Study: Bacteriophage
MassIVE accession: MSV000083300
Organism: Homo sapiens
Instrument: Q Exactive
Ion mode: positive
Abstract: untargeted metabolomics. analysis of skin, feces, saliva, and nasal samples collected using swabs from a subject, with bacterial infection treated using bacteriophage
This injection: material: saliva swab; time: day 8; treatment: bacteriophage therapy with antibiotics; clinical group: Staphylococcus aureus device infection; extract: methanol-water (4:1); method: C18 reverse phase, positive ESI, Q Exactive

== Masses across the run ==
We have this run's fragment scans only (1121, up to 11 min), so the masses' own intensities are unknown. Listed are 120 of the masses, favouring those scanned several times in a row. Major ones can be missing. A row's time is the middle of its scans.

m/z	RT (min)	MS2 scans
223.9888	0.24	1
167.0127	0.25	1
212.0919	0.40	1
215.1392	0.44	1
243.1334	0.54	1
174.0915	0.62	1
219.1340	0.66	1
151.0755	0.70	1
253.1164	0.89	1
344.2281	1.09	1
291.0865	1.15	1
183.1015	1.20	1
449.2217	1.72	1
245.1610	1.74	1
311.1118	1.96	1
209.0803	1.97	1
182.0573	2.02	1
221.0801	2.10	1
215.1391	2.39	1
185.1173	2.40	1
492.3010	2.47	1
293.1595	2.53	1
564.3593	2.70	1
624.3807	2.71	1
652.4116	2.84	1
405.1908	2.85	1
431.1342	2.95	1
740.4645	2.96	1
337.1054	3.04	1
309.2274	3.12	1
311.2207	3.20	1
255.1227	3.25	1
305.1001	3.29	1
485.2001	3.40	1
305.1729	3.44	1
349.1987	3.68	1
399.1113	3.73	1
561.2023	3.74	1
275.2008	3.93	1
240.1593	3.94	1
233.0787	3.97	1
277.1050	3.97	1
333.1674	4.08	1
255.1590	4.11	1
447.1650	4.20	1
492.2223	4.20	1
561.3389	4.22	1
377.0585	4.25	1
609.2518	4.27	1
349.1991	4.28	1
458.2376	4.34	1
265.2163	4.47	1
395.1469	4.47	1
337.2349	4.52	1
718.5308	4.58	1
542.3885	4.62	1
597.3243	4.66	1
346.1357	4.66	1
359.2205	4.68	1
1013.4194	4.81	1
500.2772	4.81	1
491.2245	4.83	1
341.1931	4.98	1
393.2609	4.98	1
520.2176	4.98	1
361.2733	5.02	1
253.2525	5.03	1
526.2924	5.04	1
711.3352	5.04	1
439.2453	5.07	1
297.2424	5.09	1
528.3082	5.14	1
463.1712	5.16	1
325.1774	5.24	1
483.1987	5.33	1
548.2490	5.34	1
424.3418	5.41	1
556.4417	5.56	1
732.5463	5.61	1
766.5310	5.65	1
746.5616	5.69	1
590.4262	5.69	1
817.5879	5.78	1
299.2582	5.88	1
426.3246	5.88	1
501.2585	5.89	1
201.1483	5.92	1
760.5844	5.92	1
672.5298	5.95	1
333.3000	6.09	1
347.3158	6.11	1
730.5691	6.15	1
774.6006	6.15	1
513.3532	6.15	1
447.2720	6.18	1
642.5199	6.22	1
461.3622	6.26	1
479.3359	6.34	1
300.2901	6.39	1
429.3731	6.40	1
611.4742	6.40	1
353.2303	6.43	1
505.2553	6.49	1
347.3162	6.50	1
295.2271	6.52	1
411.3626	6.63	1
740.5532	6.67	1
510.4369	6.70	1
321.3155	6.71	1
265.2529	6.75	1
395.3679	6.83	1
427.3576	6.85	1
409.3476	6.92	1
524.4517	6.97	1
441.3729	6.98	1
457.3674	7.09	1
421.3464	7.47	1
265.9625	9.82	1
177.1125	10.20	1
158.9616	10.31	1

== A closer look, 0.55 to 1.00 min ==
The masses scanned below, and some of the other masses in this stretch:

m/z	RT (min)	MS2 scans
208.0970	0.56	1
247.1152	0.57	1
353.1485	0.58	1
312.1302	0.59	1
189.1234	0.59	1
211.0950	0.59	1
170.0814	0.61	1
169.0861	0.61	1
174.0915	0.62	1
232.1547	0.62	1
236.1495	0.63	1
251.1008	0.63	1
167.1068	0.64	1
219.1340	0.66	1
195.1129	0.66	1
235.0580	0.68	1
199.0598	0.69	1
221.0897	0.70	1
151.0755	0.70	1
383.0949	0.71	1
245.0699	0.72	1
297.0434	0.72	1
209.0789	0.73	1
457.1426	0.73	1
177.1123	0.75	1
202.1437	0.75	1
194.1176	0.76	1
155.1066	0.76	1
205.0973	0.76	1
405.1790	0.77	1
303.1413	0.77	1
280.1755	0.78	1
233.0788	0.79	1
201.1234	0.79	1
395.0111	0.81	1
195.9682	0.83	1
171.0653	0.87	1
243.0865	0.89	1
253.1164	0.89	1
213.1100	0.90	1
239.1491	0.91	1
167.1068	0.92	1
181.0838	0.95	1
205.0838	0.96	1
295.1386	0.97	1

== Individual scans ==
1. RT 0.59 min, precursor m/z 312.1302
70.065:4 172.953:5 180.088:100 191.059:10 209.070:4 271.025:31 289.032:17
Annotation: Best ion formula, uncertain: C12H18N5O5+. (p = 0.70).
Candidates for C12H17N5O5 [M+H]+, with the chance of each: N2,N2-Dimethylguanosine, CN(C)c1nc2c(ncn2C2OC(CO)C(O)C2O)c(=O)[nH]1, p=0.25; not listed, p=0.75
Peak assignments: 180.088 C7H10N5O+; 70.065 C4H8N+

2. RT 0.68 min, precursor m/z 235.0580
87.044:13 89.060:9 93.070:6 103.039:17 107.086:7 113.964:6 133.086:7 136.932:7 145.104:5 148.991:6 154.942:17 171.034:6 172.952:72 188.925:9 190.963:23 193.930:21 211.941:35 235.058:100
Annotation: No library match. Formula: undetermined. By mass alone: 107.086 C8H11+, 103.039 C4H7O3+, 93.070 C7H9+, 89.060 C4H9O2+, 87.044 C4H7O2+.

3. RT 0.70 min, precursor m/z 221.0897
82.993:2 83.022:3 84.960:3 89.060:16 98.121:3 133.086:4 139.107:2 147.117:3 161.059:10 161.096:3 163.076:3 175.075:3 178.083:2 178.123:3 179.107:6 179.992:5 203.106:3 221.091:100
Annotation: Composition C9H14N2NaO3+; not identified further. Another ion of the same compound would help confirm this.

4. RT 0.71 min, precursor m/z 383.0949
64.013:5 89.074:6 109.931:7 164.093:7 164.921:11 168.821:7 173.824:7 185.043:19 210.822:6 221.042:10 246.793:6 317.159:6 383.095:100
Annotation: Best ion formula, uncertain: C15H20NaO10+.

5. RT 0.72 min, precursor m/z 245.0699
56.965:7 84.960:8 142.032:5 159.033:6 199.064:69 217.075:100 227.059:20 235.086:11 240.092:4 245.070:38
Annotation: Likely metal adduct ion. (p = 0.85)

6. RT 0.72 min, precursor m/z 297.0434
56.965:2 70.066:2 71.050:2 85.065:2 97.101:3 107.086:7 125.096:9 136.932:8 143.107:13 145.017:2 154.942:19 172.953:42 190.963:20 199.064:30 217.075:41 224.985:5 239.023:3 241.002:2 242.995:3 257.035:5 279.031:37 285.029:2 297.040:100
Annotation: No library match. Formula: undetermined. By mass alone: 107.086 C8H11+, 71.050 C4H7O+.

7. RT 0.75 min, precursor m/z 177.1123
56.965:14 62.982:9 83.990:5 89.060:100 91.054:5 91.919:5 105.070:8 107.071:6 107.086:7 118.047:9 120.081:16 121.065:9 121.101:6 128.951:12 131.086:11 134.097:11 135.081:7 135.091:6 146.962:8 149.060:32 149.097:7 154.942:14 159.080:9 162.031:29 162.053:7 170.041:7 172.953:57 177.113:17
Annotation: Possibly a dimer of the ion at 89.060. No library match. Formula: undetermined. By mass alone: 134.097 C9H12N+, 120.081 C8H10N+, 107.071 C4H11O3+, 89.060 C4H9O2+. Often a marker: 120.081 (phenylalanine immonium), 89.060 (polyethylene glycol unit); isomers are possible.

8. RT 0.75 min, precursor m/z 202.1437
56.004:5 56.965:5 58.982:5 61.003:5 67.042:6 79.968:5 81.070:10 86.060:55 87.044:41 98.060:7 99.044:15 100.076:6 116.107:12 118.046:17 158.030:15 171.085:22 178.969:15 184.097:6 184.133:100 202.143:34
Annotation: C10H20NO3+; most likely C10H19NO3 as [M+H]+. No structure assigned. (p = 0.87).
Peak assignments: 202.143 C10H20NO3+ precursor; 184.133 C10H18NO2+ loss of H2O; 116.107 C6H14NO+ loss of C4H6O2; 100.076 C5H10NO+; 99.044 C5H7O2+; 98.060 C5H8NO+; 87.044 C4H7O2+; 86.060 C4H8NO+; 81.070 C6H9+

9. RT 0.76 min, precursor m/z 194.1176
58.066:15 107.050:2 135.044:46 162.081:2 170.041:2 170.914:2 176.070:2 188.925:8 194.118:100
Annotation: Composition C11H16NO2+; not identified further. A better scan would help confirm this. (p = 0.95).
Peak assignments: 194.118 C11H16NO2+ precursor; 135.044 C8H7O2+ loss of C3H9N; 58.066 C3H8N+

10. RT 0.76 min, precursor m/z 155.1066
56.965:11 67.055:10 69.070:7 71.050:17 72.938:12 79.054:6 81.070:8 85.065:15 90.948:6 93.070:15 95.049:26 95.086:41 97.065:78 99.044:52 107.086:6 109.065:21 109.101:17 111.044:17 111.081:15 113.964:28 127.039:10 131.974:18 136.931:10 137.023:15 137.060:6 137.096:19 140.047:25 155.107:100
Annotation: C9H15O2+; most likely C9H14O2 as [M+H]+. No structure assigned. (p = 0.85).
Peak assignments: 155.107 C9H15O2+ precursor; 137.096 C9H13O+ loss of H2O; 111.081 C7H11O+ loss of C2H4O; 111.044 C6H7O2+ loss of C3H8; 109.101 C8H13+ loss of CH2O2; 109.065 C7H9O+ loss of C2H6O; 107.086 C8H11+ loss of CH4O2; 99.044 C5H7O2+ loss of C4H8; 97.065 C6H9O+ loss of C3H6O; 95.086 C7H11+ loss of C2H4O2; 95.049 C6H7O+ loss of C3H8O; 93.070 C7H9+ loss of C2H6O2; 85.065 C5H9O+ loss of C4H6O; 81.070 C6H9+ loss of C3H6O2; 79.054 C6H7+ loss of C3H8O2; 71.050 C4H7O+ loss of C5H8O; 69.070 C5H9+ loss of C4H6O2; 67.055 C5H7+ loss of C4H8O2

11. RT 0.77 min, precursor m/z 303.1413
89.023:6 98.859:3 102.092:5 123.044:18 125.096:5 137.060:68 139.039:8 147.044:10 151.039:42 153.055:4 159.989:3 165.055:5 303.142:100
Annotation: Best ion formula, uncertain: C12H24NaO7+. Another ion of the same compound would help confirm this. (p = 0.67).
Peak assignments: 303.142 C12H24NaO7+ precursor; 165.055 C9H9O3+; 153.055 C8H9O3+; 151.039 C8H7O3+; 147.044 C9H7O2+; 139.039 C7H7O3+; 137.060 C8H9O2+; 125.096 C8H13O+; 123.044 C7H7O2+; 89.023 C3H5O3+

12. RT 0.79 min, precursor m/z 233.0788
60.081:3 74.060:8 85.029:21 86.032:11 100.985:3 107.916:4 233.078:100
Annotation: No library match. Formula: undetermined. By mass alone: 85.029 C4H5O2+, 74.060 C3H8NO+, 60.081 C3H10N+. Often a marker: 85.029 (the acylcarnitine marker); isomers are possible.

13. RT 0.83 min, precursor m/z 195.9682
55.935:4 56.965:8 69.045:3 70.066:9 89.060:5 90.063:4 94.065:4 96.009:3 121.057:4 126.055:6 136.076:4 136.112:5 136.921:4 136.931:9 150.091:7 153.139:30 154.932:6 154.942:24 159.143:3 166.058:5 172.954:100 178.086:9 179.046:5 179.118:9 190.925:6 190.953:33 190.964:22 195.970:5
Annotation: Likely inorganic or metal-containing ion. A better scan would help confirm this. (p = 0.78)

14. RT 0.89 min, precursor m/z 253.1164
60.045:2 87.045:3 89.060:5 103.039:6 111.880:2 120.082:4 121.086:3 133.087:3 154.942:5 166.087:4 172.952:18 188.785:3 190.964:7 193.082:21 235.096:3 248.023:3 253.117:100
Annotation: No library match. Formula: undetermined. By mass alone: 121.086 C5H13O3+, 103.039 C4H7O3+, 89.060 C4H9O2+, 87.045 C4H7O2+. Often a marker: 89.060 (polyethylene glycol unit); isomers are possible.

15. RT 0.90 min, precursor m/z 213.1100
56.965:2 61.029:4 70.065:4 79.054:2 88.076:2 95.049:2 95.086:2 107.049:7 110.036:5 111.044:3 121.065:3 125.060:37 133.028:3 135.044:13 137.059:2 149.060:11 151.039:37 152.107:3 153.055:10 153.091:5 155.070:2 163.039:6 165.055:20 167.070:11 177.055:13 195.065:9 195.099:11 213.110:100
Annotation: Best ion formula, uncertain: C9H18NaO4+. The call may need more than this one scan.

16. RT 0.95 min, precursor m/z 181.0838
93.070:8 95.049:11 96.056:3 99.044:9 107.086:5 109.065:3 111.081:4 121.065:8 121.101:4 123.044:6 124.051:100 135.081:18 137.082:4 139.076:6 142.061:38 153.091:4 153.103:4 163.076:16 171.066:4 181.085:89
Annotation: Best ion formula, uncertain: C8H14NaO3+. Another ion of the same compound would help confirm this.

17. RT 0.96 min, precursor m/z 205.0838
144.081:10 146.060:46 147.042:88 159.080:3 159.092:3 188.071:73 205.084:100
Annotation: Best ion formula, uncertain: C10H14NaO3+. A better scan would help confirm this.

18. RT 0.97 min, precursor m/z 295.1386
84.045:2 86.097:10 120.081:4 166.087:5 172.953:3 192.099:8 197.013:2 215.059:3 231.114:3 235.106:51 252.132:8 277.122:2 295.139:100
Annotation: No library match. Formula: undetermined. Mass differences fit HNCO to 252.132. By mass alone: 166.087 C9H12NO2+, 120.081 C8H10N+, 86.097 C5H12N+. Often a marker: 86.097 (leucine or isoleucine immonium); isomers are possible.

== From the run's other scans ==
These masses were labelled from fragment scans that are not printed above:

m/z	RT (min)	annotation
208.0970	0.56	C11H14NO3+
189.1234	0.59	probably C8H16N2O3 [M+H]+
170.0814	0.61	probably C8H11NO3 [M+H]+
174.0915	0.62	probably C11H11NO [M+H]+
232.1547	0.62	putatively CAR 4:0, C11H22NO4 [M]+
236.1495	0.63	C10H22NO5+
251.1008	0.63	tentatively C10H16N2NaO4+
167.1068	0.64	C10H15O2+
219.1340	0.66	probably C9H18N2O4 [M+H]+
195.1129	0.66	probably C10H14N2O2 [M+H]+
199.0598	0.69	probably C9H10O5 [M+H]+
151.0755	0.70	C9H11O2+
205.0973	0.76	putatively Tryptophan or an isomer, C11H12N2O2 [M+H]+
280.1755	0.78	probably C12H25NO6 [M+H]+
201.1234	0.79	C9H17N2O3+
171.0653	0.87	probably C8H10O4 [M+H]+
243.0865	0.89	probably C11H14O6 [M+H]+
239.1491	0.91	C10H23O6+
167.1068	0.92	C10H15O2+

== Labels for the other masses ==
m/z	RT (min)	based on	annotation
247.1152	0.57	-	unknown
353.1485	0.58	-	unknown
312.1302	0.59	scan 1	tentatively C12H18N5O5+
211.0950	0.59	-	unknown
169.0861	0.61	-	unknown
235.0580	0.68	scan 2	unknown
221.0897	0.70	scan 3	probably C9H14N2NaO3+
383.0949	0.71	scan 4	tentatively C15H20NaO10+
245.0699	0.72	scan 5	probably a metal adduct ion
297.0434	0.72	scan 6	unknown
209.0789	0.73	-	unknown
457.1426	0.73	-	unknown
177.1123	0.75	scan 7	unknown
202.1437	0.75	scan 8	probably C10H19NO3 [M+H]+
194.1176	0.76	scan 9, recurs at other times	probably C11H16NO2+ (perhaps background, or a peak's tail)
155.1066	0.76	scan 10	probably C9H14O2 [M+H]+
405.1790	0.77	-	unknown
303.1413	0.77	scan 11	tentatively C12H24NaO7+
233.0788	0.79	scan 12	unknown
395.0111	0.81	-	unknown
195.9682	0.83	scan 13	probably an inorganic or metal-containing ion
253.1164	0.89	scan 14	unknown
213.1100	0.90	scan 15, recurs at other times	tentatively C9H18NaO4+ (perhaps background, or a peak's tail)
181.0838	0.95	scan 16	tentatively C8H14NaO3+
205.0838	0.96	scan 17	tentatively C10H14NaO3+
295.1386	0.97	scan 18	unknown